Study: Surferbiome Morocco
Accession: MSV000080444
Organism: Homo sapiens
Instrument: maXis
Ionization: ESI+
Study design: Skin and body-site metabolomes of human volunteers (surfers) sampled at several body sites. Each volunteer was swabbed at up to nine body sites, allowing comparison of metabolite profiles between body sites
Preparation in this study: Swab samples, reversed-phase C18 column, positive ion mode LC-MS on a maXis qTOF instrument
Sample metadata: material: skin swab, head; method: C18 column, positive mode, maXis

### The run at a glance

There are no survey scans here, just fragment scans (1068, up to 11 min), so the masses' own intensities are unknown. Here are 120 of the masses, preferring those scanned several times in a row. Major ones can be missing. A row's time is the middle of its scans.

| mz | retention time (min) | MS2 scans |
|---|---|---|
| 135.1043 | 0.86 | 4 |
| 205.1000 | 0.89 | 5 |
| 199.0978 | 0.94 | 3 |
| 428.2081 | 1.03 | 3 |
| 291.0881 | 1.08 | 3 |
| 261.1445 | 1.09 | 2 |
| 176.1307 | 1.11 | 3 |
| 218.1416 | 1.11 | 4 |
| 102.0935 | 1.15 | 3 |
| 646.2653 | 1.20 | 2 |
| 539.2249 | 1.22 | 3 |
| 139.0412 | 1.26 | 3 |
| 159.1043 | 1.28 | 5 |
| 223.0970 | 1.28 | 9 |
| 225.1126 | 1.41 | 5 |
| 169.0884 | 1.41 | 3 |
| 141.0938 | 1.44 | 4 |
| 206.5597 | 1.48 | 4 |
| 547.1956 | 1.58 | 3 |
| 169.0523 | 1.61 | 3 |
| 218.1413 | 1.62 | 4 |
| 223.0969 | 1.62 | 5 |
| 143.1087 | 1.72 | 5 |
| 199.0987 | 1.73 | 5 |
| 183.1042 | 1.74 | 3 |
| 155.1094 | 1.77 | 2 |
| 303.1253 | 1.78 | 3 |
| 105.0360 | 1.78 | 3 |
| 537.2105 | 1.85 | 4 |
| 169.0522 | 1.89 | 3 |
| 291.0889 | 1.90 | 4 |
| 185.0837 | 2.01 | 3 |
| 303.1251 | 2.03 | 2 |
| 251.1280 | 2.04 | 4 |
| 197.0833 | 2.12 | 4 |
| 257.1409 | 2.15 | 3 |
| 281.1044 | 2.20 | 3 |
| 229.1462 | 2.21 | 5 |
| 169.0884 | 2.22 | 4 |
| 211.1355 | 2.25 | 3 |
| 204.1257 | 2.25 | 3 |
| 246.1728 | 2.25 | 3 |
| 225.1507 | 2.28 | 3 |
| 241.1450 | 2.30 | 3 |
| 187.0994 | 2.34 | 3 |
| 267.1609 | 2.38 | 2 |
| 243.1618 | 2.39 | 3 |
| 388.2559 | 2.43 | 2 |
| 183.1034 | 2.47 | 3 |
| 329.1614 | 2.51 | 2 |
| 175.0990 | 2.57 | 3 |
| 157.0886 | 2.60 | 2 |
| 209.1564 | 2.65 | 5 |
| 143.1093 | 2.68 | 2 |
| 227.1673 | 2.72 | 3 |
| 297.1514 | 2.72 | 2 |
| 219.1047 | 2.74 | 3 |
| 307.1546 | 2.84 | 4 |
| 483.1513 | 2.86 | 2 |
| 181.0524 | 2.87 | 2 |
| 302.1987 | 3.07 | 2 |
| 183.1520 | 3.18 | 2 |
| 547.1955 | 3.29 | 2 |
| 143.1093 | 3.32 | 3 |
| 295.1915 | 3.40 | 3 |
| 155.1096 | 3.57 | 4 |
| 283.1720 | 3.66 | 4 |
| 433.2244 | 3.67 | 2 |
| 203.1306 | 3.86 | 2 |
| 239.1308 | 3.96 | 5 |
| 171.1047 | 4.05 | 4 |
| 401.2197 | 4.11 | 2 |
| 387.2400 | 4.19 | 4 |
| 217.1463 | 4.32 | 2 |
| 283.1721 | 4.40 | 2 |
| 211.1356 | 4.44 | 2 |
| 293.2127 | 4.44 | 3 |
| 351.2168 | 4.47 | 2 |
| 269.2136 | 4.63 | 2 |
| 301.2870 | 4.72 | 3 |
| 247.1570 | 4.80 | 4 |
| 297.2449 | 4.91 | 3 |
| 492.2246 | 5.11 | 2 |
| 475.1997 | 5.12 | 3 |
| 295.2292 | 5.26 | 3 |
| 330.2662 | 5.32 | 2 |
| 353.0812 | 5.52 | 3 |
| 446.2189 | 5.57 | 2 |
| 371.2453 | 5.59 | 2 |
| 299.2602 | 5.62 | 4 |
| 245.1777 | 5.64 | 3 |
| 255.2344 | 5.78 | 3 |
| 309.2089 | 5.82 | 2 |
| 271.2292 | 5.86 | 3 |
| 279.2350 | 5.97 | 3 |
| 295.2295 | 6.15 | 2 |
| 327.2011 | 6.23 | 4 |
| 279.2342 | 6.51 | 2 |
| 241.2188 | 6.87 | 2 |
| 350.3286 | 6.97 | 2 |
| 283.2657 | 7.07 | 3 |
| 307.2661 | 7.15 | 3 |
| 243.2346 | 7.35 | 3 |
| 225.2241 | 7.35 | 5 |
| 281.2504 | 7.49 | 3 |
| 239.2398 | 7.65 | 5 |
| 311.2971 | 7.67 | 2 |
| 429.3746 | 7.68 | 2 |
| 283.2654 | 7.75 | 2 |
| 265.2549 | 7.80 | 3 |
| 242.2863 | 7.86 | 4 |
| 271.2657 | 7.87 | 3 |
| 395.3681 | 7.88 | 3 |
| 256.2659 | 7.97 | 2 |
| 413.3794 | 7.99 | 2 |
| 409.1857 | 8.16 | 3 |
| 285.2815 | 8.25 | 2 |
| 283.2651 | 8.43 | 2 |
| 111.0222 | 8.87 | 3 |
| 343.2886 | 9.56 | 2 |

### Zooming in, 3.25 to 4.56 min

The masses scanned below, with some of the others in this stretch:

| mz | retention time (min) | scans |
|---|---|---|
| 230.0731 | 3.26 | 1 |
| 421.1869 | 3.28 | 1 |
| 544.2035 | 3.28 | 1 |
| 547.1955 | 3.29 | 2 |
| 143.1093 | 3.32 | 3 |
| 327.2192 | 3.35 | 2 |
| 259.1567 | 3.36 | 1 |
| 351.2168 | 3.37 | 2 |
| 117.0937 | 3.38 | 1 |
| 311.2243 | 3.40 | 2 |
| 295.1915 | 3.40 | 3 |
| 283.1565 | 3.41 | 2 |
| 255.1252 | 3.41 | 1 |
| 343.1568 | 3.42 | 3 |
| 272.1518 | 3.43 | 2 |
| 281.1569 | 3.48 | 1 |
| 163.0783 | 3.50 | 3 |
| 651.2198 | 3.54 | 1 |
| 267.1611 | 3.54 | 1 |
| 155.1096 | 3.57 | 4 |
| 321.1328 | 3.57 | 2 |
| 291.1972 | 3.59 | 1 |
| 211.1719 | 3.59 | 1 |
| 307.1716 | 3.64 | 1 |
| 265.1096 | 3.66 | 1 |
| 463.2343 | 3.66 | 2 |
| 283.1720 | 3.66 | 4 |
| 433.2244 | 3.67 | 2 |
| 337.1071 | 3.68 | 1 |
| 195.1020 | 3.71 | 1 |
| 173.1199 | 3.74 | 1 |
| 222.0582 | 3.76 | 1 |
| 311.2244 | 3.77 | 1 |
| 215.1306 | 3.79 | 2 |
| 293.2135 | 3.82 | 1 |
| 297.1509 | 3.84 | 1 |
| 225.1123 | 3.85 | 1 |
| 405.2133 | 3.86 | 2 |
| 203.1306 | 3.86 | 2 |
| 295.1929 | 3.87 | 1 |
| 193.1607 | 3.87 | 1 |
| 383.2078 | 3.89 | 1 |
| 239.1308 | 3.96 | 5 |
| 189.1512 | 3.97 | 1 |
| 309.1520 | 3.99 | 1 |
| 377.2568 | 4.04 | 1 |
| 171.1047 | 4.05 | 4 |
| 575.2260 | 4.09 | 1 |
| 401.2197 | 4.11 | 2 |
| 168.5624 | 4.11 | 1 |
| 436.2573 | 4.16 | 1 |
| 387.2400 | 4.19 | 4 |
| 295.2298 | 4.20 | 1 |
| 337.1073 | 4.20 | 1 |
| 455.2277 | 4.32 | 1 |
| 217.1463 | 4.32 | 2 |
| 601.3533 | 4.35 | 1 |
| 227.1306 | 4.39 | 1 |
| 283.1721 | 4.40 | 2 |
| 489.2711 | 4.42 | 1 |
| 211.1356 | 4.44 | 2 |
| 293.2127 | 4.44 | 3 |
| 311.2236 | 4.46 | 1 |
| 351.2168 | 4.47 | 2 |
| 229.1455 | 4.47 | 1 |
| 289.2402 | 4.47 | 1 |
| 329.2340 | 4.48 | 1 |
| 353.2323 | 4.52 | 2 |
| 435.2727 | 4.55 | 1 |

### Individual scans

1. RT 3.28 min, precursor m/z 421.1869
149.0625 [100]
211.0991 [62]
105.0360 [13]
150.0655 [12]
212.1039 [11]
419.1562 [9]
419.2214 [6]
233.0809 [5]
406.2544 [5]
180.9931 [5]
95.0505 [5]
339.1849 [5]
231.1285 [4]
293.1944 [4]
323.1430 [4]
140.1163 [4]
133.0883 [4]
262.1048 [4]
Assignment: Fragments: 339.1849 C18H27O6+, 233.0809 C13H13O4+, 211.0991 C11H15O4+, 149.0625 C9H9O2+, 105.0360 C7H5O+, 95.0505 C6H7O+. The ion is C22H29O8+. Class: Benzene and substituted derivatives.

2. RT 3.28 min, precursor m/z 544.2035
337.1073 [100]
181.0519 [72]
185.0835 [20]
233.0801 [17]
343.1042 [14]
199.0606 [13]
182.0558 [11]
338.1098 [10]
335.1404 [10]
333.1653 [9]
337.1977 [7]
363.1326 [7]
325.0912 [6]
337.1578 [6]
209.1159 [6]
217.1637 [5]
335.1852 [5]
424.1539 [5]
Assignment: Peaks explained: 185.0835 C9H13O4+, 181.0519 C9H9O4+. The ion is C24H34NO13+.

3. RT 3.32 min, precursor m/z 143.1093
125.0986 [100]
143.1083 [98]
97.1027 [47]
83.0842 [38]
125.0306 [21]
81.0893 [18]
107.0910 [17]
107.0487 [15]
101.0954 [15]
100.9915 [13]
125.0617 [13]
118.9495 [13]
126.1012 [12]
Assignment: Precursor loses H2O to 125.0986, CH2O2 to 97.1027. Low-mass fragments fit 125.0986 C8H13O+, 97.1027 C7H13+. No confident formula. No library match.

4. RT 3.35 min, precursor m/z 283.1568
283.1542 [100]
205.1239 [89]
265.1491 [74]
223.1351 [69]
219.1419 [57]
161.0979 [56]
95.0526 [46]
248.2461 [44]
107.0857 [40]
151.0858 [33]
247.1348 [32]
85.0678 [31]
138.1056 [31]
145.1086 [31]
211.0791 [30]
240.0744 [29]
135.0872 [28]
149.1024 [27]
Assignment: Precursor loses 2 H2O to 247.1348, C2H4O2 to 223.1351, CH2O2 + H2O to 219.1419. Ion C15H23O5+, likely [M+H]+ of C15H22O5; structure open.

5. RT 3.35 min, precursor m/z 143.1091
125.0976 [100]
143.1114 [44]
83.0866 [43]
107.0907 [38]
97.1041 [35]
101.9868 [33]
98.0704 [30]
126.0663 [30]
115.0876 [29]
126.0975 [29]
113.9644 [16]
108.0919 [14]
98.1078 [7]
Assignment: Precursor loses H2O to 125.0976, CH2O2 to 97.1041, C2H4O2 to 83.0866. The ion is C8H15O2+. This scan alone may not settle the call.

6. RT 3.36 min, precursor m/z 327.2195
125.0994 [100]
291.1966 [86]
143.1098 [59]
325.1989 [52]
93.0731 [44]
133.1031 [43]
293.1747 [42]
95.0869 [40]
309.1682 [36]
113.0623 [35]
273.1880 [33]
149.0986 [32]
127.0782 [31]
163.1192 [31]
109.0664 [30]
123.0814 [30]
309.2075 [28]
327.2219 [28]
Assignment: Precursor loses H2O to 309.2075, 2 H2O to 291.1966, 3 H2O to 273.1880. Assigned product ions: 293.1747 C17H25O4+, 291.1966 C18H27O3+, 133.1031 C10H13+, 95.0869 C7H11+. Best ion formula, uncertain: C18H31O5+.

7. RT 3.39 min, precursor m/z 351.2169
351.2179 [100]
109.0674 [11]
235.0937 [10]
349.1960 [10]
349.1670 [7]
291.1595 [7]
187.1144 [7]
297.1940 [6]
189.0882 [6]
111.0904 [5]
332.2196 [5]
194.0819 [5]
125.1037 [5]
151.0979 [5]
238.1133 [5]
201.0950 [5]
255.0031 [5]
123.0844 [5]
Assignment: Best ion formula, uncertain: C18H32NaO5+. This spectrum alone may not be enough to confirm it.

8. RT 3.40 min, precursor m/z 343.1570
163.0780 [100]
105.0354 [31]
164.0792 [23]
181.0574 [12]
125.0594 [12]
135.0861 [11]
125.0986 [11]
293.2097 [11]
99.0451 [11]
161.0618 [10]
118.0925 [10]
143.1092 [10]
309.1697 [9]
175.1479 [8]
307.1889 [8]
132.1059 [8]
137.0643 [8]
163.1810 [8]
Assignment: Peaks explained: 163.0780 C10H11O2+, 125.0986 C8H13O+, 125.0594 C7H9O2+, 105.0354 C7H5O+. Likely Di(propylene glycol) dibenzoate, CC(COCC(C)OC(=O)c1ccccc1)OC(=O)c1ccccc1 or a close isomer (C20H22O5, [M+H]+).
Structure candidates for C20H22O5 [M+H]+, most likely first: Di(propylene glycol) dibenzoate, CC(COCC(C)OC(=O)c1ccccc1)OC(=O)c1ccccc1 (43%) | 2-(2-benzoyloxypropoxy)propyl benzoate, CC(COC(=O)c1ccccc1)OCC(C)OC(=O)c1ccccc1 (6%) | none of these (51%)

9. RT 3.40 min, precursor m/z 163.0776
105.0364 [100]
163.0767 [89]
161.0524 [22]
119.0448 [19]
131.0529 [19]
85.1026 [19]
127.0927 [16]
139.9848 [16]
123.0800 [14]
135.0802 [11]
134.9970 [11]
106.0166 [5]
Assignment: The ion is C10H11O2+. This scan alone may not settle the call. Some main peaks are unassigned, so the spectrum may be mixed.

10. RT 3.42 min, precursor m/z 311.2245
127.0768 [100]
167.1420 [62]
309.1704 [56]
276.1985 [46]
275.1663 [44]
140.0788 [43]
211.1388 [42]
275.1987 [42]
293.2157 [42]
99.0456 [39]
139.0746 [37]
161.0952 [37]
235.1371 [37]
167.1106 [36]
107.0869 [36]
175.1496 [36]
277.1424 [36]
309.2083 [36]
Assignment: Precursor loses H2O to 293.2157. Low-mass fragments fit 107.0869 C8H11+. No confident formula. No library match.

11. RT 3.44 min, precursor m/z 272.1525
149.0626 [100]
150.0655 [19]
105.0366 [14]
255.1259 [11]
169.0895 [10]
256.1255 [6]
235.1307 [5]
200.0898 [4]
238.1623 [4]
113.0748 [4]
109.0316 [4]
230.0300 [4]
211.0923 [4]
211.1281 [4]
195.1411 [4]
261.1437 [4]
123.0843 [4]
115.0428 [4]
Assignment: Precursor loses NH3 to 255.1259. Tentatively 2-[2-(2-hydroxyethoxy)ethoxy]ethyl benzoate, O=C(OCCOCCOCCO)c1ccccc1 (C13H18O5, [M+NH4]+). Class: Benzene and substituted derivatives. This scan alone may not settle the call.
Structure candidates for C13H18O5 [M+NH4]+, most likely first: 2-[2-(2-hydroxyethoxy)ethoxy]ethyl benzoate, O=C(OCCOCCOCCO)c1ccccc1 (69%) | none of these (31%)

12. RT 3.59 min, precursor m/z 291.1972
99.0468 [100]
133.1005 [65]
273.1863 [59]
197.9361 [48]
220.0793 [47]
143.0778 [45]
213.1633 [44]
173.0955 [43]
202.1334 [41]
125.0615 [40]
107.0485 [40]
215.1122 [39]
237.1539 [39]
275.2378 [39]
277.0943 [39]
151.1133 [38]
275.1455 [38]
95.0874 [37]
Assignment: Precursor loses H2O to 273.1863. Assigned product ions: 273.1863 C18H25O2+, 213.1633 C16H21+, 125.0615 C7H9O2+, 107.0485 C7H7O+. Best ion formula, uncertain: C18H27O3+. Some main peaks are unassigned, so the spectrum may be mixed.

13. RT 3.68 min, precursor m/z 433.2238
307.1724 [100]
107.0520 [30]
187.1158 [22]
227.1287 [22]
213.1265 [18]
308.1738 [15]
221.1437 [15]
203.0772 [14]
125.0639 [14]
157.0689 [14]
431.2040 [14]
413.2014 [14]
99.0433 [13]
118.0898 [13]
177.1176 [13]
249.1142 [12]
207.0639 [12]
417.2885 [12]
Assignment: The ion is C24H33O7+. This scan alone may not settle the call.

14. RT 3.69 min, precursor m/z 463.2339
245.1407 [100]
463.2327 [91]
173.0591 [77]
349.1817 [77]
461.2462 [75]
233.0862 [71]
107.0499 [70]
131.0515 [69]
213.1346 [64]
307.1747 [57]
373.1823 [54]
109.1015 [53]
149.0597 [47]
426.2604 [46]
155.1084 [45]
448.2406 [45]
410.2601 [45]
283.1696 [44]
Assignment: Precursor loses C6H12O6 to 283.1696. The ion is C25H35O8+. This scan alone may not settle the call.

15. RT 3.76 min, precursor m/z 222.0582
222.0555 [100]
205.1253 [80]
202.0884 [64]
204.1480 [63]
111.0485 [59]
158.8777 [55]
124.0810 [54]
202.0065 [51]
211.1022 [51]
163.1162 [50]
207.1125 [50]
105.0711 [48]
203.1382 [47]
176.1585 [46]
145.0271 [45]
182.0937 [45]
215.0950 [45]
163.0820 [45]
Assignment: Best ion formula, uncertain: C9H13NNaO2S+. This ion alone may not settle the call. Some main peaks are unassigned, so the spectrum may be mixed.

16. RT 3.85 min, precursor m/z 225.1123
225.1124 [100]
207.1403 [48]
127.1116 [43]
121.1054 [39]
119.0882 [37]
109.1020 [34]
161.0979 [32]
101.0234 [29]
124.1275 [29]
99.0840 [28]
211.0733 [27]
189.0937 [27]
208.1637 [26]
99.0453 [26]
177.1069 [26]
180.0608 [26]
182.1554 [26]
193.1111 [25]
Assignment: Precursor loses CH2O2 + H2O to 161.0979. Best ion formula, uncertain: C10H18NaO4+. This ion alone may not settle the call. Some main peaks are unassigned, so the spectrum may be mixed.

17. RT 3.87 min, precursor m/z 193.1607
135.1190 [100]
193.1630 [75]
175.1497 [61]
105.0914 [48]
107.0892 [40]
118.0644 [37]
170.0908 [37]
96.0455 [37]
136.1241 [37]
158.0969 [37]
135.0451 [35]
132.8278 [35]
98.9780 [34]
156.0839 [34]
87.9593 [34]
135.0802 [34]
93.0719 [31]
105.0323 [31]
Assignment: Precursor loses H2O to 175.1497. Low-mass fragments fit 135.1190 C10H15+, 93.0719 C7H9+. No confident formula. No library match.

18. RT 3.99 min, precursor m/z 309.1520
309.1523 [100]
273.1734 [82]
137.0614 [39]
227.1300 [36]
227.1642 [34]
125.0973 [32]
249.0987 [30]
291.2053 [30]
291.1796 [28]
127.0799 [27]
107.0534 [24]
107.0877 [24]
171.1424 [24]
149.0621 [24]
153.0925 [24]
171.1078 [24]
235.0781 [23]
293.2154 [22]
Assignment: Precursor loses HCl to 273.1734. Low-mass fragments fit 107.0877 C8H11+. No confident formula. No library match.

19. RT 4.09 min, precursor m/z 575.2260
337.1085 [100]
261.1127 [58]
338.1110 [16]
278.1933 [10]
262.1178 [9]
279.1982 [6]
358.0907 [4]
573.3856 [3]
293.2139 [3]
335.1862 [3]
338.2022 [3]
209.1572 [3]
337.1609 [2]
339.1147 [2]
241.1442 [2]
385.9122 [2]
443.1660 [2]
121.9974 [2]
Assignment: Best ion formula, uncertain: C31H36NaO9+.

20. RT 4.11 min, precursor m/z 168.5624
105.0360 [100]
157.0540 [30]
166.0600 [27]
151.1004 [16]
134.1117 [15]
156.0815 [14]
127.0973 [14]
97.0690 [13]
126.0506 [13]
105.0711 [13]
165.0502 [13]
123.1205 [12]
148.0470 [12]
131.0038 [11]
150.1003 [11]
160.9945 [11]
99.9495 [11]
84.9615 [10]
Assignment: No confident formula. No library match.

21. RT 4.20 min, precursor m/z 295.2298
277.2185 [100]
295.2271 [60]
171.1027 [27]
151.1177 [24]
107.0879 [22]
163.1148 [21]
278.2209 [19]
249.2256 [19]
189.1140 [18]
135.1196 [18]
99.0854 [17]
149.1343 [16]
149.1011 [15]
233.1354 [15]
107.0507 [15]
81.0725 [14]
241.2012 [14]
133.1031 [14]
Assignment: Peaks explained: 277.2185 C18H29O2+, 249.2256 C17H29O+, 171.1027 C9H15O3+, 163.1148 C11H15O+, 135.1196 C10H15+, 107.0879 C8H11+. The ion is C18H31O3+.

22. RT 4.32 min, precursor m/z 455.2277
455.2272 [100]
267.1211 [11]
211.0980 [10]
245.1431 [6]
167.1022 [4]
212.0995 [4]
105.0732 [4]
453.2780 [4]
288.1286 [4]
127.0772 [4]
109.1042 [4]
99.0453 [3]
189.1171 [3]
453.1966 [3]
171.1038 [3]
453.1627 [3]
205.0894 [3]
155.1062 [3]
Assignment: The ion is C21H36NaO9+. This ion alone may not settle the call.

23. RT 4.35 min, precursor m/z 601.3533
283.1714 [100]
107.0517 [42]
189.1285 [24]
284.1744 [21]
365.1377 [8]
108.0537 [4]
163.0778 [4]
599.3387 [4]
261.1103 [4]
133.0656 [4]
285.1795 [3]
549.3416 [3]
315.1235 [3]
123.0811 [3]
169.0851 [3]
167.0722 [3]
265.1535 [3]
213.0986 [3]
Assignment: Assigned product ions: 365.1377 C22H21O5+, 283.1714 C19H23O2+, 189.1285 C13H17O+, 107.0517 C7H7O+. Best ion formula, uncertain: C38H49O6+.

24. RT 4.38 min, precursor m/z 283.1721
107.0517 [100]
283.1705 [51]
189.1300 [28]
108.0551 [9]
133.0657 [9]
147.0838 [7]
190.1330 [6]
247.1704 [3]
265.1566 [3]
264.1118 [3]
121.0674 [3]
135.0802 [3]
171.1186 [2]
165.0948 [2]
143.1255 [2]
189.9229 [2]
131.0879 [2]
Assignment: Assigned ions: 189.1300 C13H17O+, 107.0517 C7H7O+. The ion is C19H23O2+.
Structure candidates for C19H24O3 [M+H-H2O]+, most likely first: Centrolobol, Oc1ccc(CCCCC(O)CCc2ccc(O)cc2)cc1 (10%) | none of these (90%)

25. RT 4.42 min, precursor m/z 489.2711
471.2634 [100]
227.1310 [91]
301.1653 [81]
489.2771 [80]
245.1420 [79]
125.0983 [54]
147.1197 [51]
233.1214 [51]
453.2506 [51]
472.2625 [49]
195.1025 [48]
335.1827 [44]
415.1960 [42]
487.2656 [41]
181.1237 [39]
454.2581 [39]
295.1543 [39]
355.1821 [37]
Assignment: Precursor loses H2O to 471.2634, 2 H2O to 453.2506. Best ion formula, uncertain: C24H41O10+. This scan alone may not settle the call.

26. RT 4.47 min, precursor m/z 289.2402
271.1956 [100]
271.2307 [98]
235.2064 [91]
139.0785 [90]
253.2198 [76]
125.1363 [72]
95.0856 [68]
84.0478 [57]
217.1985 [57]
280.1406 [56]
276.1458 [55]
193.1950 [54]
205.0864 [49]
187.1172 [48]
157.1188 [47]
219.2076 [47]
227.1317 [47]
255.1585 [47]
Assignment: Precursor loses H2O to 271.2307, 2 H2O to 253.2198, 3 H2O to 235.2064. Best ion formula, uncertain: C16H33O4+. This scan alone may not settle the call. Some main peaks are unassigned, so the spectrum may be mixed.

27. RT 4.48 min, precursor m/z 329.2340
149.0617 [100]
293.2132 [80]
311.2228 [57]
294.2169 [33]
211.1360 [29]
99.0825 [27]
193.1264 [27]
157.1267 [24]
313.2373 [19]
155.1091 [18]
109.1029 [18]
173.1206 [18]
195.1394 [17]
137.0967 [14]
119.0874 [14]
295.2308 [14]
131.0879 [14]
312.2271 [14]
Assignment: Peaks explained: 311.2228 C18H31O4+, 293.2132 C18H29O3+, 211.1360 C12H19O3+, 155.1091 C9H15O2+, 149.0617 C9H9O2+, 99.0825 C6H11O+. The ion is C18H33O5+.

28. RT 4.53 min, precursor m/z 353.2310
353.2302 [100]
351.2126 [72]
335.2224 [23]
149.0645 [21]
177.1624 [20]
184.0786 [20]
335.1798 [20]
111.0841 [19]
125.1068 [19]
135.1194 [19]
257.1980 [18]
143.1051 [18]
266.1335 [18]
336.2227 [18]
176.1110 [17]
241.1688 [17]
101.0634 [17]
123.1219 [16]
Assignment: Precursor loses H2O to 335.2224. Low-mass fragments fit 135.1194 C10H15+. Tentative formulas, best first: C15H33N2O7+, score 0.16. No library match.

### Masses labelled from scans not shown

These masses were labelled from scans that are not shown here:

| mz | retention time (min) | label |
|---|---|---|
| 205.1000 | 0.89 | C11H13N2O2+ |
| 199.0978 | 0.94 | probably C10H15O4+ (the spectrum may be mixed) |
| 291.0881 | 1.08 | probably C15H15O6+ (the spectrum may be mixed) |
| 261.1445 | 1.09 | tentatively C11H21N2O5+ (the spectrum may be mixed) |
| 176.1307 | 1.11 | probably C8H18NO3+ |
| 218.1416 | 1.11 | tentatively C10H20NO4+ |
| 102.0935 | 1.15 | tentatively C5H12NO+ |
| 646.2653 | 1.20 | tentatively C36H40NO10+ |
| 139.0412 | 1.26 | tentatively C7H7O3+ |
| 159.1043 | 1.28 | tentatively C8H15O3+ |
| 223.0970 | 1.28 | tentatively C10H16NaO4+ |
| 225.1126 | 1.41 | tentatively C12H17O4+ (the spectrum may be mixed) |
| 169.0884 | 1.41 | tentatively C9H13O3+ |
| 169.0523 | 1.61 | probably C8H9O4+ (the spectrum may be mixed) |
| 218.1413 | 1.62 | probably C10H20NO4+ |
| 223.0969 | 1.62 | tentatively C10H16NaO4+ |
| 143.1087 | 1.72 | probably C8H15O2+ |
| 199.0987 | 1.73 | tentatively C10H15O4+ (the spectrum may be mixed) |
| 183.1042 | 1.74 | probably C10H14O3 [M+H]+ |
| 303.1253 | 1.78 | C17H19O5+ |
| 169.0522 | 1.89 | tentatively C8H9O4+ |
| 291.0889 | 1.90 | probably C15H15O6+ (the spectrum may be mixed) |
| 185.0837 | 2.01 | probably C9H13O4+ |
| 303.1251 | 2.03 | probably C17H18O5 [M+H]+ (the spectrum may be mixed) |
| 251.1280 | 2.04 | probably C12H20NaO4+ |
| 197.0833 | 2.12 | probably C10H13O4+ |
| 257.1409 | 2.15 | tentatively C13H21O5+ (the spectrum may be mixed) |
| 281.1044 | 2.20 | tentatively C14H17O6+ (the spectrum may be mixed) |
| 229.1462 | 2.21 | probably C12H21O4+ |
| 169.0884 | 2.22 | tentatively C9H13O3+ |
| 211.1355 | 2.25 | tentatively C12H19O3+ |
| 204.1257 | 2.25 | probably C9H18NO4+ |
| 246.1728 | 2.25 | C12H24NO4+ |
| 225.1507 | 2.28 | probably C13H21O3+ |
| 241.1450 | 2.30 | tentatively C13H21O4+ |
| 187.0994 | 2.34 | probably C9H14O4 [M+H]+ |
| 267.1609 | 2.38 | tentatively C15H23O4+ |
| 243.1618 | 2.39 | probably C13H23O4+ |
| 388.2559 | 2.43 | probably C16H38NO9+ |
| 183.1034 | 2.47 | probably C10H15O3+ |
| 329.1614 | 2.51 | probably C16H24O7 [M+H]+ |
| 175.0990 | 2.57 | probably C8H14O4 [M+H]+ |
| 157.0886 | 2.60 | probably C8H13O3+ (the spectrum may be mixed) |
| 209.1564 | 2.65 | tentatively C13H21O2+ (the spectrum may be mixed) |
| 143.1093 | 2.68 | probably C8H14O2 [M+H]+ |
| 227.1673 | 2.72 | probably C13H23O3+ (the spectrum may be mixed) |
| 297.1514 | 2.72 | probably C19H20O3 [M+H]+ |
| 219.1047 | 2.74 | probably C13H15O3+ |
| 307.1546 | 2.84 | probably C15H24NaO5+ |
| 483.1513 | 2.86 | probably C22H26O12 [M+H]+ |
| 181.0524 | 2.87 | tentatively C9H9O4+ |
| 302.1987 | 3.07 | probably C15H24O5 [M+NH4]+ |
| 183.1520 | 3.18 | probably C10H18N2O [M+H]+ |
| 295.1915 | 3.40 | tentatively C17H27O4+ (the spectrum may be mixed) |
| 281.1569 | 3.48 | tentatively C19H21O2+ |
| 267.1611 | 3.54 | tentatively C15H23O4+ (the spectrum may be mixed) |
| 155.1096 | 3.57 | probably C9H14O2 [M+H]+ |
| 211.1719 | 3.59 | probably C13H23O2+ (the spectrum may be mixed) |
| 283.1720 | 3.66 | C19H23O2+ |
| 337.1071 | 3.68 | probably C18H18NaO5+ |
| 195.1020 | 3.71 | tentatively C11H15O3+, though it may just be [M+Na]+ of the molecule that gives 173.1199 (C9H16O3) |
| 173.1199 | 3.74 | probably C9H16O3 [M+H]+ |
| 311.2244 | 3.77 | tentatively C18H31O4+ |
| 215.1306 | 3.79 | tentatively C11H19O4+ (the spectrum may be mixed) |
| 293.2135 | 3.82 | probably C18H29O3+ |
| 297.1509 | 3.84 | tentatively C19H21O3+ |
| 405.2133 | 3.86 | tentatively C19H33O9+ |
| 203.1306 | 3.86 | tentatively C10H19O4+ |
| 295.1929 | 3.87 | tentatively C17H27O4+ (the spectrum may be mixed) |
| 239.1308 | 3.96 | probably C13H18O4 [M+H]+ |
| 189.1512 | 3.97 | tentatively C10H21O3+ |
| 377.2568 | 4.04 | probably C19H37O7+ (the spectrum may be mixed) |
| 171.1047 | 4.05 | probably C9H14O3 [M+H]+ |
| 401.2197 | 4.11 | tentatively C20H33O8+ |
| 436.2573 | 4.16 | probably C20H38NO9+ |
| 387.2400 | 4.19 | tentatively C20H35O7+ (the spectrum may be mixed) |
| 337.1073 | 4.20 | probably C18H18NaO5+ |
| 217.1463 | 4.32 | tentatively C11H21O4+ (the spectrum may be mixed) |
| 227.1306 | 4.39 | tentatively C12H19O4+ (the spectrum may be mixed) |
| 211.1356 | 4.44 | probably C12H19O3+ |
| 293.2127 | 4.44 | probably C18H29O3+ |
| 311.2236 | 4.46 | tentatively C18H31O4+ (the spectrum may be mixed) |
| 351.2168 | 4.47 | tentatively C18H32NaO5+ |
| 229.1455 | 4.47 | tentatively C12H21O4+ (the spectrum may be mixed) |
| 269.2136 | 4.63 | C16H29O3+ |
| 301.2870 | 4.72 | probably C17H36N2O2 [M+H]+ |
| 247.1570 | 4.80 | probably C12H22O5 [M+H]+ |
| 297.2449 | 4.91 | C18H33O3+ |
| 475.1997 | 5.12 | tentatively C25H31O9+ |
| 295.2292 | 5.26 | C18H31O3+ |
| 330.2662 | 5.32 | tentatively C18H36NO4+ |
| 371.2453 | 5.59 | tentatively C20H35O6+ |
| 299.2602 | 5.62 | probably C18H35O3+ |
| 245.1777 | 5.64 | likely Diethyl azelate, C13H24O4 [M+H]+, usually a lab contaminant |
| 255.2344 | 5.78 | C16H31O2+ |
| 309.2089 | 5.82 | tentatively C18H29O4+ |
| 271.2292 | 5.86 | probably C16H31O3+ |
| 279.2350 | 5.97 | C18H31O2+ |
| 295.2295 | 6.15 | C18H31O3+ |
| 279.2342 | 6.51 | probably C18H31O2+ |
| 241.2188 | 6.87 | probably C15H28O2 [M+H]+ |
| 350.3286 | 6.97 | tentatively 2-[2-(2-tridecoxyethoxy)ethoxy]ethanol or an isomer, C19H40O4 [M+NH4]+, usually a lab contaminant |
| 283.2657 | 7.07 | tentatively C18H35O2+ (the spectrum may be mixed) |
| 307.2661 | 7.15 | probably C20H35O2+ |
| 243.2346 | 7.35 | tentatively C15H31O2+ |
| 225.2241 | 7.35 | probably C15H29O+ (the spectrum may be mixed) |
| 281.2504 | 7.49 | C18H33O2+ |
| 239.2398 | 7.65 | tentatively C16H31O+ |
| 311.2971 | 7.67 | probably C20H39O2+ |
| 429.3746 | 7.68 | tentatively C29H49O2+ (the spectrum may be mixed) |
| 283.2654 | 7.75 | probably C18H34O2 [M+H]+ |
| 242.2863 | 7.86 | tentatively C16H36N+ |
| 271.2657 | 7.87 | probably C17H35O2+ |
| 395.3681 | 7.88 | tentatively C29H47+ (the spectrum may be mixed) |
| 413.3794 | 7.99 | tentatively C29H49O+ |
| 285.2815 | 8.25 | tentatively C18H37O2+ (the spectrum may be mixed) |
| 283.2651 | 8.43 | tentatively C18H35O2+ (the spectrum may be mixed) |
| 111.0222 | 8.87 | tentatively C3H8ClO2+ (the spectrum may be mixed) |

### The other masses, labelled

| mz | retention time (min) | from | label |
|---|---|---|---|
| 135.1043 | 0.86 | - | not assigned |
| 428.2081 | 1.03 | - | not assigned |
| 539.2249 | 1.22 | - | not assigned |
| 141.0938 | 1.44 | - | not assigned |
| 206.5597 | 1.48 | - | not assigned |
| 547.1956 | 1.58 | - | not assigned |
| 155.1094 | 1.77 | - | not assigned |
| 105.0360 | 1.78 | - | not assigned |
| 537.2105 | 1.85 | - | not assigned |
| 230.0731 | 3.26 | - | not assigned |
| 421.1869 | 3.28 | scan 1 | C22H29O8+ |
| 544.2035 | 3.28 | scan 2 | probably C24H34NO13+ |
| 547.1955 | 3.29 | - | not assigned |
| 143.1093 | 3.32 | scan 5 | probably C8H15O2+ |
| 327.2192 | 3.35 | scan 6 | tentatively C18H31O5+ |
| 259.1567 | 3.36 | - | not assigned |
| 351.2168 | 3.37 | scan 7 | tentatively C18H32NaO5+ |
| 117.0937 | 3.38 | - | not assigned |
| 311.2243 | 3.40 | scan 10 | not assigned |
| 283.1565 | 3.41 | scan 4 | probably C15H22O5 [M+H]+ |
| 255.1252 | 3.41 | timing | probably [M+H]+ of the molecule that gives 272.1518 (tentatively 2-[2-(2-hydroxyethoxy)ethoxy]ethyl benzoate), usually a lab contaminant |
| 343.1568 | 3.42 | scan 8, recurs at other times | likely Di(propylene glycol) dibenzoate or an isomer, C20H22O5 [M+H]+, usually a lab contaminant (perhaps background, or a peak's tail) |
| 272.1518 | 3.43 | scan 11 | tentatively 2-[2-(2-hydroxyethoxy)ethoxy]ethyl benzoate, C13H18O5 [M+NH4]+, usually a lab contaminant |
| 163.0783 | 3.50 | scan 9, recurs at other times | probably C10H11O2+ (the spectrum may be mixed) (perhaps background, or a peak's tail) |
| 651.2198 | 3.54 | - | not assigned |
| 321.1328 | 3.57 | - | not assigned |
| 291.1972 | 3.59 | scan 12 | tentatively C18H27O3+ (the spectrum may be mixed) |
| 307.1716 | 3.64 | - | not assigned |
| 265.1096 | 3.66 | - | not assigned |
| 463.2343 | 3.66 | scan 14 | probably C25H35O8+ |
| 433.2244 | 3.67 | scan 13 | probably C24H33O7+ |
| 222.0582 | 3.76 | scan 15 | tentatively C9H13NNaO2S+ (the spectrum may be mixed) |
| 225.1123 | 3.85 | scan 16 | tentatively C10H18NaO4+ (the spectrum may be mixed) |
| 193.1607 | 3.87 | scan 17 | not assigned |
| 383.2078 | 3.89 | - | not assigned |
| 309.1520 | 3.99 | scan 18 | not assigned |
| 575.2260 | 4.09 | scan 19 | tentatively C31H36NaO9+ |
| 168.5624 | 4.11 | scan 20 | not assigned |
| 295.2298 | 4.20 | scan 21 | C18H31O3+ |
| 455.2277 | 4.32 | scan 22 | probably C21H36NaO9+ |
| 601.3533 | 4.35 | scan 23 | tentatively C38H49O6+ |
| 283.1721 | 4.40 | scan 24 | C19H23O2+ |
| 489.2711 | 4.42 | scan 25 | tentatively C24H41O10+ |
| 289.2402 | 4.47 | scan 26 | tentatively C16H33O4+ (the spectrum may be mixed) |
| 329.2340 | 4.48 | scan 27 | C18H33O5+ |
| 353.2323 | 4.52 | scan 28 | not assigned |
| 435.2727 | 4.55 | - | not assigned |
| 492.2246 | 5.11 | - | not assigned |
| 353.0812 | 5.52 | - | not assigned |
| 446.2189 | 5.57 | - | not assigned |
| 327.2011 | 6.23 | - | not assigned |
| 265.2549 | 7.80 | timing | probably [M+H-H2O]+ of the molecule that gives 283.2654 (C18H34O2) |
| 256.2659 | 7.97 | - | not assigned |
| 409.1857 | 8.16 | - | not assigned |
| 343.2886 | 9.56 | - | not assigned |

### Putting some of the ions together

- At 3.43 min, 2 masses probably come from one molecule, tentatively 2-[2-(2-hydroxyethoxy)ethoxy]ethyl benzoate (C13H18O5), usually a lab contaminant: 272.1518 [M+NH4]+ and 255.1252 [M+H]+.
- At 7.75 min, 2 masses probably come from one molecule, C18H34O2: 283.2654 [M+H]+ and 265.2549 [M+H-H2O]+.